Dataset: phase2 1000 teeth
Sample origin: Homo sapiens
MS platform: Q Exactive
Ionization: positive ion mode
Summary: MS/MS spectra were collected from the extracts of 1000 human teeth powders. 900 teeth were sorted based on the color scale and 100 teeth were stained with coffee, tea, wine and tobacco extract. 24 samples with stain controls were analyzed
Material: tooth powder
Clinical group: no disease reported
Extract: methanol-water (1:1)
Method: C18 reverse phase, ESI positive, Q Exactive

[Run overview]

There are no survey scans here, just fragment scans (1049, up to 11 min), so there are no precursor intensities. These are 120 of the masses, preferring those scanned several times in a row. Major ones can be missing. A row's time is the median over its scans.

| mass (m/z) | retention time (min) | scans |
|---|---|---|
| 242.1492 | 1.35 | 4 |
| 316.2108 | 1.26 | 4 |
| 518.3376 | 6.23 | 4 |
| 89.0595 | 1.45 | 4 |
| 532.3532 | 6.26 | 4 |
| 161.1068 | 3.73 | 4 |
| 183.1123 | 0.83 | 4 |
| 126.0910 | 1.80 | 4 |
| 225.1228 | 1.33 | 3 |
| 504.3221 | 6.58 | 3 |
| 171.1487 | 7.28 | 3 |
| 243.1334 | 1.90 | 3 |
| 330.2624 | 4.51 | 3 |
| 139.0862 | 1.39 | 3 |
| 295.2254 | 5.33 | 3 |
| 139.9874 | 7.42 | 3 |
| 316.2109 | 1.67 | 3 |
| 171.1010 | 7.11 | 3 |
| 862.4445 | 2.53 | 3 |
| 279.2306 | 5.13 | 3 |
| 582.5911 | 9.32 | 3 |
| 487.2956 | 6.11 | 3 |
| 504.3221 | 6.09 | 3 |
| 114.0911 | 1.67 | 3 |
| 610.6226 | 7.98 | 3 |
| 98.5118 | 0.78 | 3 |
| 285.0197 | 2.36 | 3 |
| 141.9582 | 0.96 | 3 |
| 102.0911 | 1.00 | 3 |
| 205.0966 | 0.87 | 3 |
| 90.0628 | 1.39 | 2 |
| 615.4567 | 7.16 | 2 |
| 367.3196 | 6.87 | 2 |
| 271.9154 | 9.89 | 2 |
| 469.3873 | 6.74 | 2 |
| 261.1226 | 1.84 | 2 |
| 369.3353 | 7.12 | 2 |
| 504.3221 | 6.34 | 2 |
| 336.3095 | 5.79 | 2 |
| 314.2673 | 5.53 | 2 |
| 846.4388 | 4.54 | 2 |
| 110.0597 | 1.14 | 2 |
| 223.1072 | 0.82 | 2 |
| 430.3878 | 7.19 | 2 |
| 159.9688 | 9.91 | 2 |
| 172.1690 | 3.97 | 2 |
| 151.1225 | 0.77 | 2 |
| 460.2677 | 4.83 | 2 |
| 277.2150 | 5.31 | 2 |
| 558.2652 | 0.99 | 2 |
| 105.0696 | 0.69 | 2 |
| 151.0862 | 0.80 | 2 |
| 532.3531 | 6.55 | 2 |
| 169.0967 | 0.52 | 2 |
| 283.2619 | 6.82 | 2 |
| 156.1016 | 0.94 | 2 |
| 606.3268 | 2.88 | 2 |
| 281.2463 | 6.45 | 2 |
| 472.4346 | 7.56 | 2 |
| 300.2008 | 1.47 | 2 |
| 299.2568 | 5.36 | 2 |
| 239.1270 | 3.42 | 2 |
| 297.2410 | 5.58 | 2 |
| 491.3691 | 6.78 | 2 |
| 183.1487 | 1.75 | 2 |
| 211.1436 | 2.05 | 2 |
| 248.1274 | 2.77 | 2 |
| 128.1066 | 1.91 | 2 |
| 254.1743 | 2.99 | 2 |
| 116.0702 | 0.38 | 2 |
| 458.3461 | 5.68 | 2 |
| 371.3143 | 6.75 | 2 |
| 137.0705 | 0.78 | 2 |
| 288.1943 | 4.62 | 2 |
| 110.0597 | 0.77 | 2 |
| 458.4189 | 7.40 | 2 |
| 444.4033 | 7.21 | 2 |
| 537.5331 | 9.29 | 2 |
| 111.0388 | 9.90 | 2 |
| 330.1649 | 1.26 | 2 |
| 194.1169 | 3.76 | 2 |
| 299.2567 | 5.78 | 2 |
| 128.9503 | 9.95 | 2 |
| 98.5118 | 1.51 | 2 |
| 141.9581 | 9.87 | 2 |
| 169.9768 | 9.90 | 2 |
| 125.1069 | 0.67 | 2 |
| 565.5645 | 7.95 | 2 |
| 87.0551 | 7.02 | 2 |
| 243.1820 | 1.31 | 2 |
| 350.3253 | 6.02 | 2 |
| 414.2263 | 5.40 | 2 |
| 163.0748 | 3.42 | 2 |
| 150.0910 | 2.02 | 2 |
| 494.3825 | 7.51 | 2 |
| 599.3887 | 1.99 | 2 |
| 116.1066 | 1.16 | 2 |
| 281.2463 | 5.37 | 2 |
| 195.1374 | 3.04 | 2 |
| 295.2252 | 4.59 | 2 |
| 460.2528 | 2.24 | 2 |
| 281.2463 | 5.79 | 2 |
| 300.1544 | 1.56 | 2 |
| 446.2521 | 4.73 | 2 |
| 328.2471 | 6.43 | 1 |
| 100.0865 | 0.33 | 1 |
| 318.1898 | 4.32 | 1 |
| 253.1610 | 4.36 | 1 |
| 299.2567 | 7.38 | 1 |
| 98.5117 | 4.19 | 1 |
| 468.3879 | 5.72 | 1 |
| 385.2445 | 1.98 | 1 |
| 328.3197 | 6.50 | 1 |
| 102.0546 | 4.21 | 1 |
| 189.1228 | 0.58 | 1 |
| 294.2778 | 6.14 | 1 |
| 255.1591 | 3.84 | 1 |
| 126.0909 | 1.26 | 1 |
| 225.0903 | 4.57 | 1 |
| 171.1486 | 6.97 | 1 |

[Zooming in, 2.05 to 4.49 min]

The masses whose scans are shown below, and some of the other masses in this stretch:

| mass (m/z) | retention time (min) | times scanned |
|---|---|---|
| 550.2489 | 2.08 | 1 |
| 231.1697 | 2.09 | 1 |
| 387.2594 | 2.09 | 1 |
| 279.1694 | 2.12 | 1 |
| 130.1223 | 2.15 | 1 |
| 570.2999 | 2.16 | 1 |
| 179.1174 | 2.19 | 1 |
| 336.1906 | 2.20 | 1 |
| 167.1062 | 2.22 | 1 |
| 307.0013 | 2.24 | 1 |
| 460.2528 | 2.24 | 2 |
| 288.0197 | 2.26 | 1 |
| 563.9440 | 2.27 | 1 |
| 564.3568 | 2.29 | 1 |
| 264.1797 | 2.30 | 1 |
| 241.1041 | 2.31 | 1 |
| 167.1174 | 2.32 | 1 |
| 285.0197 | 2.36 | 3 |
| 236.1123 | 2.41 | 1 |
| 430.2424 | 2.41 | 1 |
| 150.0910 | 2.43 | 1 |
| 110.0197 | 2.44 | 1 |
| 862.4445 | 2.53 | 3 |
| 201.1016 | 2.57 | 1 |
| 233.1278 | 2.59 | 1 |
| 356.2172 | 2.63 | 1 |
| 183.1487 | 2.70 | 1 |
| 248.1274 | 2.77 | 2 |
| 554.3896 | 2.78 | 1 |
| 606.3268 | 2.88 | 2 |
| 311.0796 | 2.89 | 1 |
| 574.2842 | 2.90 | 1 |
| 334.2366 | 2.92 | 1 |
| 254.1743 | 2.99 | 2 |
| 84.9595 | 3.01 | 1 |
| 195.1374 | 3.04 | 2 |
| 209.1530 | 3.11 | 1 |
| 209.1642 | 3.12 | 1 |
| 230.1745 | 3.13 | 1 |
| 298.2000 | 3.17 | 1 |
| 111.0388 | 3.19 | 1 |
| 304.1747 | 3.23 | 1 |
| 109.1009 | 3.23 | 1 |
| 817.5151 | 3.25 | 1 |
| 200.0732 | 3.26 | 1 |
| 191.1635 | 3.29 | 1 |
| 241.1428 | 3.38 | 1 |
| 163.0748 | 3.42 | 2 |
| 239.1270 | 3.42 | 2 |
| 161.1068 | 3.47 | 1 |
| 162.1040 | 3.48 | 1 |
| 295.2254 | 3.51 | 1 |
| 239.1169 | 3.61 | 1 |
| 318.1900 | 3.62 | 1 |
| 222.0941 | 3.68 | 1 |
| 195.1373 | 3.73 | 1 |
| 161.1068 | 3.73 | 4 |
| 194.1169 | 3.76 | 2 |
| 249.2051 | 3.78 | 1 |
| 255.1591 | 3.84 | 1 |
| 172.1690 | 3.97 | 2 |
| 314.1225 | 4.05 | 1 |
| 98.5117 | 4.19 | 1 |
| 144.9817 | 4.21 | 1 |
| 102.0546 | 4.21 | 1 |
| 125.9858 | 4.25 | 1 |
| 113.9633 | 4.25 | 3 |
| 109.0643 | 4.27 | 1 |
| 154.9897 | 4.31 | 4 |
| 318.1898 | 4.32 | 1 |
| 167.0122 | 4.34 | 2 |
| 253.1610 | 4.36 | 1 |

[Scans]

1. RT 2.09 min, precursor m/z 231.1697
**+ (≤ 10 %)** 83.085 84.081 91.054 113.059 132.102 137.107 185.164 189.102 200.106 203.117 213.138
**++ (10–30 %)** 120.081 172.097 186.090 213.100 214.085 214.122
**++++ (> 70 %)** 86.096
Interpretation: [M+H]+ of C11H22N2O3; a weak lead is ValylIsoleucine, CCC(C)C(NC(=O)C(N)C(C)C)C(=O)O or something close to it. (p = 0.60). Class: Carboxylic acids and derivatives.
Peak formulas, by exact mass: 185.164: C10H21N2O+; 172.097: C8H14NO3+; 137.107: C8H13N2+; 132.102: C6H14NO2+; 120.081: C8H10N+; 113.059: C6H9O2+; 91.054: C7H7+; 86.096: C5H12N+; 84.081: C5H10N+; 83.085: C6H11+

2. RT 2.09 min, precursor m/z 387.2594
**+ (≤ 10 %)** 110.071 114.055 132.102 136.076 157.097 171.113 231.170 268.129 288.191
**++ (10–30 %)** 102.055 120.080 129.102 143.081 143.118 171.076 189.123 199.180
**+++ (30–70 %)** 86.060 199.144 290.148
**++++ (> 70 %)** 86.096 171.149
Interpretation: Likely formula C18H34N4O5 ([M+H]+, ion C18H35N4O5+). (p = 0.81). Class: Polypeptides.
Peak formulas, by exact mass: 288.191: C13H26N3O4+; 231.170: C11H23N2O3+; 199.180: C11H23N2O+; 199.144: C10H19N2O2+; 189.123: C8H17N2O3+; 171.149: C9H19N2O+; 171.113: C8H15N2O2+; 171.076: C7H11N2O3+; 157.097: C7H13N2O2+; 143.118: C7H15N2O+; 143.081: C6H11N2O2+; 136.076: C8H10NO+; 132.102: C6H14NO2+; 129.102: C6H13N2O+; 120.080: C8H10N+; 114.055: C5H8NO2+; 110.071: C5H8N3+; 102.055: C4H8NO2+; 86.096: C5H12N+; 86.060: C4H8NO+

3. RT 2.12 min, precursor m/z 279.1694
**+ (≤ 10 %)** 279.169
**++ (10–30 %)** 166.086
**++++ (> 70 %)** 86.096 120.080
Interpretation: [M+H]+ of C15H22N2O3; a weak lead is H-Leu-Phe-OH, CC(C)CC(N)C(=O)NC(Cc1ccccc1)C(=O)O or something close to it. (p = 0.53). Class: Carboxylic acids and derivatives.
Peak formulas, by exact mass: 279.169: precursor; 166.086: C9H12NO2+; 120.080: C8H10N+; 86.096: C5H12N+

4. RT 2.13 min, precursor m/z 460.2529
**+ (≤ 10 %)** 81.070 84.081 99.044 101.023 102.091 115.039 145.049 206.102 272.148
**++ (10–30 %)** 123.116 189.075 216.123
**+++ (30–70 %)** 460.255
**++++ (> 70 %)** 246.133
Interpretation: Likely formula C22H37NO9 ([M+H]+, ion C22H38NO9+). (p = 0.87).
Peak formulas, by exact mass: 460.255: precursor; 272.148: C13H22NO5+; 246.133: C11H20NO5+; 216.123: C10H18NO4+; 206.102: C8H16NO5+; 189.075: C8H13O5+; 145.049: C6H9O4+; 123.116: C9H15+; 115.039: C5H7O3+; 102.091: C5H12NO+; 101.023: C4H5O3+; 99.044: C5H7O2+; 84.081: C5H10N+; 81.070: C6H9+
Ranked candidates for C22H37NO9 [M+H]+: 0.20 COC(=O)CCC(=O)OC1CC(C)(C)N(CCOC(=O)CCC(=O)OCCO)C(C)(C)C1 (in silico); 0.80 other

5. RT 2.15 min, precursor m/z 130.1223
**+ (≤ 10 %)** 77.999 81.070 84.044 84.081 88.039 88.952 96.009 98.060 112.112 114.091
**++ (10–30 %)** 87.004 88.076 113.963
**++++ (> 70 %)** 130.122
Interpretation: Likely formula C7H15NO ([M+H]+, ion C7H16NO+).

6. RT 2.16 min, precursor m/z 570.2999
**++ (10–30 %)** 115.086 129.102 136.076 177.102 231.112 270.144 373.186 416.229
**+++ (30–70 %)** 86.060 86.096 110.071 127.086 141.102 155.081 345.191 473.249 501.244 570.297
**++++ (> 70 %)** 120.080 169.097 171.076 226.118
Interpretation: Small ions: 171.076 C7H11N2O3+, 169.097 C8H13N2O2+, 155.081 C7H11N2O2+, 141.102 C7H13N2O+, 136.076 C8H10NO+, 129.102 C6H13N2O+, 127.086 C6H11N2O+, 120.080 C8H10N+, 115.086 C5H11N2O+, 110.071 C5H8N3+, 86.096 C5H12N+, 86.060 C4H8NO+. Often a marker: 136.076 (tyrosine immonium), 120.080 (phenylalanine immonium), 110.071 (histidine immonium); isomers are possible. Candidate ion formulas, none certain: C27H44N3O10+ 0.13.

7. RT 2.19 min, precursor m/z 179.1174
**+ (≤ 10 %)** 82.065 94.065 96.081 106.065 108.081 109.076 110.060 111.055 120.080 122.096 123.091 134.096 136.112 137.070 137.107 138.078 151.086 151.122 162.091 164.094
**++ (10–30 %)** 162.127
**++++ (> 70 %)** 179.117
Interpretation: Ion formula C10H15N2O+; adduct and structure open. (p = 0.93).
Peak formulas, by exact mass: 179.117: precursor; 164.094: C9H12N2O+•; 162.091: C10H12NO+; 151.122: C9H15N2+; 151.086: C8H11N2O+; 137.107: C8H13N2+; 137.070: C7H9N2O+; 136.112: C9H14N+; 134.096: C9H12N+; 123.091: C7H11N2+; 122.096: C8H12N+; 120.080: C8H10N+; 111.055: C5H7N2O+; 110.060: C6H8NO+; 109.076: C6H9N2+; 108.081: C7H10N+; 106.065: C7H8N+; 96.081: C6H10N+; 94.065: C6H8N+; 82.065: C5H8N+

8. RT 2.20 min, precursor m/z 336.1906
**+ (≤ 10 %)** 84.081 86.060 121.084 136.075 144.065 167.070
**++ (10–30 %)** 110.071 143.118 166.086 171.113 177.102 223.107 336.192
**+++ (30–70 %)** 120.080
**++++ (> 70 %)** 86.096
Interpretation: [M+H]+ of C17H25N3O4; a weak lead is Ile-Gly-Phe, CCC(C)C(N)C(=O)NCC(=O)NC(Cc1ccccc1)C(=O)O or something close to it. (p = 0.58). Class: Polypeptides.
Peak formulas, by exact mass: 336.192: precursor; 223.107: C11H15N2O3+; 177.102: C10H13N2O+; 171.113: C8H15N2O2+; 167.070: C9H11O3+; 166.086: C9H12NO2+; 144.065: C6H10NO3+; 143.118: C7H15N2O+; 136.075: C8H10NO+; 120.080: C8H10N+; 110.071: C5H8N3+; 86.096: C5H12N+; 86.060: C4H8NO+; 84.081: C5H10N+

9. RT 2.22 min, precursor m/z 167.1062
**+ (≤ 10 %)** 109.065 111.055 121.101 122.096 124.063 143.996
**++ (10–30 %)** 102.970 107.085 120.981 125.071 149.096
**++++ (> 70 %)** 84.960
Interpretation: Likely formula C10H14O2 ([M+H]+, ion C10H15O2+).

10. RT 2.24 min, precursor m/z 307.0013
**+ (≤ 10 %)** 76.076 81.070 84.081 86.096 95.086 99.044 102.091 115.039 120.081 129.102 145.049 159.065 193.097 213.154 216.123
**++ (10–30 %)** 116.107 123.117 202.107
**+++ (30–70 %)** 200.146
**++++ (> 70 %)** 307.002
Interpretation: Ion formula C10H9ClN4NaO2S+; adduct and structure open. This ion alone may not settle the call.

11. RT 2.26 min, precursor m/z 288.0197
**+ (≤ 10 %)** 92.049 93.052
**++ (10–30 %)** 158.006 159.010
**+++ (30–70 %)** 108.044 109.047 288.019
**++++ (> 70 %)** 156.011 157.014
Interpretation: Likely Cc1onc(NS(=O)(=O)c2ccc(N)cc2)c1Cl (C10H10ClN3O3S, [M+H]+). (p = 0.73).
Peak formulas, by exact mass: 288.019: precursor; 159.010: C6H7O3S+; 156.011: C6H6NO2S+ from *S(=O)(=O)c1ccc(N)cc1; 108.044: C6H6NO+; 92.049: C6H6N+ from *c1ccc(N)cc1
Ranked candidates for C10H10ClN3O3S [M+H]+: 0.73 Cc1onc(NS(=O)(=O)c2ccc(N)cc2)c1Cl; 0.27 other

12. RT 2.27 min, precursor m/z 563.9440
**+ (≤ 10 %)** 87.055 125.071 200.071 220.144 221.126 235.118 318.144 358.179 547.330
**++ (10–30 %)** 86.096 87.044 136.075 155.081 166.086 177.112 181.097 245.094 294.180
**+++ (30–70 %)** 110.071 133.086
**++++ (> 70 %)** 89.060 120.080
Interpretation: Small ions: 155.081 C7H11N2O2+, 136.075 C8H10NO+, 133.086 C6H13O3+, 125.071 C6H9N2O+, 120.080 C8H10N+, 110.071 C5H8N3+, 89.060 C4H9O2+, 87.055 C3H7N2O+, 87.044 C4H7O2+, 86.096 C5H12N+. Often a marker: 136.075 (tyrosine immonium), 133.086 (polyethylene glycol unit), 120.080 (phenylalanine immonium); isomers are possible.

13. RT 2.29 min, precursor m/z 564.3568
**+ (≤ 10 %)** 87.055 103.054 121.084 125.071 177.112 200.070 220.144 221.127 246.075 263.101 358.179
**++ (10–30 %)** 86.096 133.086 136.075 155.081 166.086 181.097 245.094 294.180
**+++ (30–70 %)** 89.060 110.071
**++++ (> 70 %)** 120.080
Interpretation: Ion formula C24H54NO13+; adduct and structure open. (p = 0.98). Class: Organooxygen compounds. This scan alone may not settle the call.
Peak formulas, by exact mass: 246.075: C13H12NO4+; 245.094: C18H13O+; 200.070: C12H10NO2+; 177.112: C8H17O4+; 166.086: C9H12NO2+; 133.086: C6H13O3+; 103.054: C8H7+; 89.060: C4H9O2+

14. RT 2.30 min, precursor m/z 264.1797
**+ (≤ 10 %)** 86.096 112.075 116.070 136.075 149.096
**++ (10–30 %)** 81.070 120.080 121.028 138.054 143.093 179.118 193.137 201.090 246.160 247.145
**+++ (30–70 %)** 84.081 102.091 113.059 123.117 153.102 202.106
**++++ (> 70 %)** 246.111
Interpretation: Small ions: 153.102 C8H13N2O+, 123.117 C9H15+, 120.080 C8H10N+, 116.070 C5H10NO2+, 102.091 C5H12NO+, 86.096 C5H12N+, 84.081 C5H10N+, 81.070 C6H9+. Often a marker: 120.080 (phenylalanine immonium), 84.081 (lysine or pipecolate immonium); isomers are possible.

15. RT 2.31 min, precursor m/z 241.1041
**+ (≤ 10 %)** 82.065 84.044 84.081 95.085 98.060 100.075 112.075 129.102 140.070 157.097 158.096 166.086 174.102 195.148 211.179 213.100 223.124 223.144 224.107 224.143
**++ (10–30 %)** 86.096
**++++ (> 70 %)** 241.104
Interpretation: Small ions: 112.075 C6H10NO+, 100.075 C5H10NO+, 98.060 C5H8NO+, 95.085 C7H11+, 86.096 C5H12N+, 84.081 C5H10N+, 84.044 C4H6NO+, 82.065 C5H8N+. Often a marker: 86.096 (leucine or isoleucine immonium), 84.081 (lysine or pipecolate immonium); isomers are possible.

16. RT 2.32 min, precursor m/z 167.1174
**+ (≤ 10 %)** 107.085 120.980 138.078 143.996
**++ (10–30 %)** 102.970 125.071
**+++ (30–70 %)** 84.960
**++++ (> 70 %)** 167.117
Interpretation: Ion formula C9H15N2O+; adduct and structure open. This scan alone may not settle the call.

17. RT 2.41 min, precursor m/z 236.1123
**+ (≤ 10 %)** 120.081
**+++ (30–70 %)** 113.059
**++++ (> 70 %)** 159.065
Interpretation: Likely triacetin, CC(=O)OCC(COC(C)=O)OC(C)=O (C9H14O6, [M+NH4]+). (p = 0.89).
Peak formulas, by exact mass: 159.065: C7H11O4+; 113.059: C6H9O2+
Ranked candidates for C9H14O6 [M+NH4]+: 0.89 triacetin, CC(=O)OCC(COC(C)=O)OC(C)=O; 0.11 other

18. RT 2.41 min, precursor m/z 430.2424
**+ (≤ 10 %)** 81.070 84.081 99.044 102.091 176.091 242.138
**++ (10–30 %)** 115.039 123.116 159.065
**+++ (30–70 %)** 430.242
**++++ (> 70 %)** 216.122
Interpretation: Likely COC(=O)CCC(=O)OCCN1C(C)(C)CC(OC(=O)CCC(=O)OC)CC1(C)C (C21H35NO8, [M+H]+). (p = 0.78). Class: Carboxylic acids and derivatives.
Peak formulas, by exact mass: 430.242: precursor; 242.138: C12H20NO4+; 216.122: C10H18NO4+; 176.091: C7H14NO4+; 159.065: C7H11O4+ from *CCOC(=O)CCC(=O)OC; 123.116: C9H15+; 115.039: C5H7O3+ from *C(=O)CCC(=O)OC; 102.091: C5H12NO+; 99.044: C5H7O2+; 84.081: C5H10N+ tetrahydropyridinium (piperidine type); 81.070: C6H9+
Ranked candidates for C21H35NO8 [M+H]+: 0.78 COC(=O)CCC(=O)OCCN1C(C)(C)CC(OC(=O)CCC(=O)OC)CC1(C)C; 0.22 other

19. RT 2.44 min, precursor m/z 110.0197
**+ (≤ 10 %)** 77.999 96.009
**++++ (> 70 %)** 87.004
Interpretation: Reads as inorganic or metal-containing ion. This scan alone may not settle the call. (p = 0.90)

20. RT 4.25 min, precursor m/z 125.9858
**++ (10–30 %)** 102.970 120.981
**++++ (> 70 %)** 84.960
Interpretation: Probably not a sample metabolite as such: calcium adduct ion, CaC3H4NO2+. (p = 0.65)

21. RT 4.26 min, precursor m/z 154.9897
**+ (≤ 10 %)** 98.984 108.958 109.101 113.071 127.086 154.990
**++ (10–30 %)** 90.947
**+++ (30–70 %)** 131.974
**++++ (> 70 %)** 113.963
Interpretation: Reads as inorganic or metal-containing ion. (p = 0.80)

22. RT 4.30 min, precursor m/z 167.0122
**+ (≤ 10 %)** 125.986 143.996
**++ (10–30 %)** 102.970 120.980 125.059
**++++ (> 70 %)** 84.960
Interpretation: Reads as inorganic or metal-containing ion. (p = 0.80)

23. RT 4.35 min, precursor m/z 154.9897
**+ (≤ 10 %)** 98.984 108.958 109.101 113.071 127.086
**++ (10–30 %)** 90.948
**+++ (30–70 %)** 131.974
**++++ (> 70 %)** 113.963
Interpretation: Reads as inorganic or metal-containing ion. (p = 0.80)

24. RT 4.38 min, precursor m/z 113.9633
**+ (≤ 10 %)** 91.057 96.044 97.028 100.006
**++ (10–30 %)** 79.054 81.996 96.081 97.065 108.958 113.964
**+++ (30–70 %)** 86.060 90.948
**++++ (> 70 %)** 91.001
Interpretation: Unassigned.

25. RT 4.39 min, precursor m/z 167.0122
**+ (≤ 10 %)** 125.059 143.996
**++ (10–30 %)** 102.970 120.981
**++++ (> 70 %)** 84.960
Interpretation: Reads as inorganic or metal-containing ion. (p = 0.80)

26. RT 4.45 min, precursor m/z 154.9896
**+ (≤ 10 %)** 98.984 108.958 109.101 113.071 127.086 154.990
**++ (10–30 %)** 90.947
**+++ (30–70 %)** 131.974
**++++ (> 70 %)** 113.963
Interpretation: Reads as inorganic or metal-containing ion. (p = 0.80)

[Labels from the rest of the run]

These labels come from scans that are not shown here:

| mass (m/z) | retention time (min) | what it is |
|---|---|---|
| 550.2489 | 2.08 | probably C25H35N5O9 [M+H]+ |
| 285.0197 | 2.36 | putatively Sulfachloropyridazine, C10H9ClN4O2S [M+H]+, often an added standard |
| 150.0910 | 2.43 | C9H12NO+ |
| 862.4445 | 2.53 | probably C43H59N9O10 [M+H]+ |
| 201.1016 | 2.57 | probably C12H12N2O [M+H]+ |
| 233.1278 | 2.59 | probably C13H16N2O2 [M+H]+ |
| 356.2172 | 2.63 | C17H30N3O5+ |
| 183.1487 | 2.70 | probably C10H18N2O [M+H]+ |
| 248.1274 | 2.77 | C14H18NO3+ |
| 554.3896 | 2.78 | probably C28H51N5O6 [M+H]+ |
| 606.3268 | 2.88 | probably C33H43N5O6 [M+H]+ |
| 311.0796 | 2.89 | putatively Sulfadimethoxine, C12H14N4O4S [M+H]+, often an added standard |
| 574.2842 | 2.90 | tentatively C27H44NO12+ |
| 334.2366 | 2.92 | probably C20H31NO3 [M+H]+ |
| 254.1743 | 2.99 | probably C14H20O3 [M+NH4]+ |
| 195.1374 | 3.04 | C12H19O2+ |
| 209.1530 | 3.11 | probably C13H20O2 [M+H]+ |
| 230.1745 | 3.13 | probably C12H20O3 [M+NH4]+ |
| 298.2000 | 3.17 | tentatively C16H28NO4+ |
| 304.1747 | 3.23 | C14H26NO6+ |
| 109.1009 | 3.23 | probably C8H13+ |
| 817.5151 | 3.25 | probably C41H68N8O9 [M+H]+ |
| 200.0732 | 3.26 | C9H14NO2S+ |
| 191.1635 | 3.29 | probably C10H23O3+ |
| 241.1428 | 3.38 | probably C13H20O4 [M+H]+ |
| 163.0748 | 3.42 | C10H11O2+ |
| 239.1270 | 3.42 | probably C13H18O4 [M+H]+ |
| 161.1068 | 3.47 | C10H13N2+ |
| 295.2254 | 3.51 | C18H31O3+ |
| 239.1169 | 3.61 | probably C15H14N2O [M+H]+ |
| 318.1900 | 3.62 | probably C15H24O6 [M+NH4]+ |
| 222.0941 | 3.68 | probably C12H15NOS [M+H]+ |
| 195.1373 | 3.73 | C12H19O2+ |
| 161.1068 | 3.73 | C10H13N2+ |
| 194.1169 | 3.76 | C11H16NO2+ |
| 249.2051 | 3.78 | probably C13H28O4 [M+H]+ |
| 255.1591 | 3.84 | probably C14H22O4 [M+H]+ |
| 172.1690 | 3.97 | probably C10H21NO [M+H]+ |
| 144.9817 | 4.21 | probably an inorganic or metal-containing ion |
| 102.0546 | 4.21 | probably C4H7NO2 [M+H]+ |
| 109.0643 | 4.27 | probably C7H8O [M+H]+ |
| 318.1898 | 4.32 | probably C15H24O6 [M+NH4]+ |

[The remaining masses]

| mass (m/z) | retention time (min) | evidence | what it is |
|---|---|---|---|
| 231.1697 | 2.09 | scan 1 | tentatively ValylIsoleucine or an isomer, C11H22N2O3 [M+H]+ |
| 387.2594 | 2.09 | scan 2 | probably C18H34N4O5 [M+H]+ |
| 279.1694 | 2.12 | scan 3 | tentatively H-Leu-Phe-OH or an isomer, C15H22N2O3 [M+H]+ |
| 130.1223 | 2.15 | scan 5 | probably C7H15NO [M+H]+ |
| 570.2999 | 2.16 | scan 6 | unassigned |
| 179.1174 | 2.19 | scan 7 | C10H15N2O+ |
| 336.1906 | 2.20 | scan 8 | tentatively Ile-Gly-Phe or an isomer, C17H25N3O4 [M+H]+ |
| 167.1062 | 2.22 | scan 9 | probably C10H14O2 [M+H]+ |
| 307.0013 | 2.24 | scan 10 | probably C10H9ClN4NaO2S+ |
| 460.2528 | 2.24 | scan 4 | probably C22H37NO9 [M+H]+ |
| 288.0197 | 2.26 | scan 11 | likely Cc1onc(NS(=O)(=O)c2ccc(N)cc2)c1Cl, C10H10ClN3O3S [M+H]+, often an added standard |
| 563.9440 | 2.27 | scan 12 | unassigned |
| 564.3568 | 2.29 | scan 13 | probably C24H54NO13+ |
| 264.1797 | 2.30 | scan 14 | unassigned |
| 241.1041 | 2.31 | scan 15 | unassigned |
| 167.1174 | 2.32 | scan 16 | probably C9H15N2O+ |
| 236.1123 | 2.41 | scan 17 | likely triacetin, C9H14O6 [M+NH4]+ |
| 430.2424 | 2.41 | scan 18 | likely COC(=O)CCC(=O)OCCN1C(C)(C)CC(OC(=O)CCC(=O)OC)CC1(C)C, C21H35NO8 [M+H]+, usually a lab contaminant |
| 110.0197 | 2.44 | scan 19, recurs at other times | probably an inorganic or metal-containing ion (perhaps background, or a peak's tail) |
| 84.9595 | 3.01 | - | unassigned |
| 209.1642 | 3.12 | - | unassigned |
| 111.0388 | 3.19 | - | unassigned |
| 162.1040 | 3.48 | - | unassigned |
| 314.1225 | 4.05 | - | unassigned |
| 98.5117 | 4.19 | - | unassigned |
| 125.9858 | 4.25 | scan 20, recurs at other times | probably a calcium adduct ion (perhaps background, or a peak's tail) |
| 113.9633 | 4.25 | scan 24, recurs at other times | unassigned (perhaps background, or a peak's tail) |
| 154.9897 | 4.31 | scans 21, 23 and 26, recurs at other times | probably an inorganic or metal-containing ion (perhaps background, or a peak's tail) |
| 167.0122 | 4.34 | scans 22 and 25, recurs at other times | probably an inorganic or metal-containing ion (perhaps background, or a peak's tail) |
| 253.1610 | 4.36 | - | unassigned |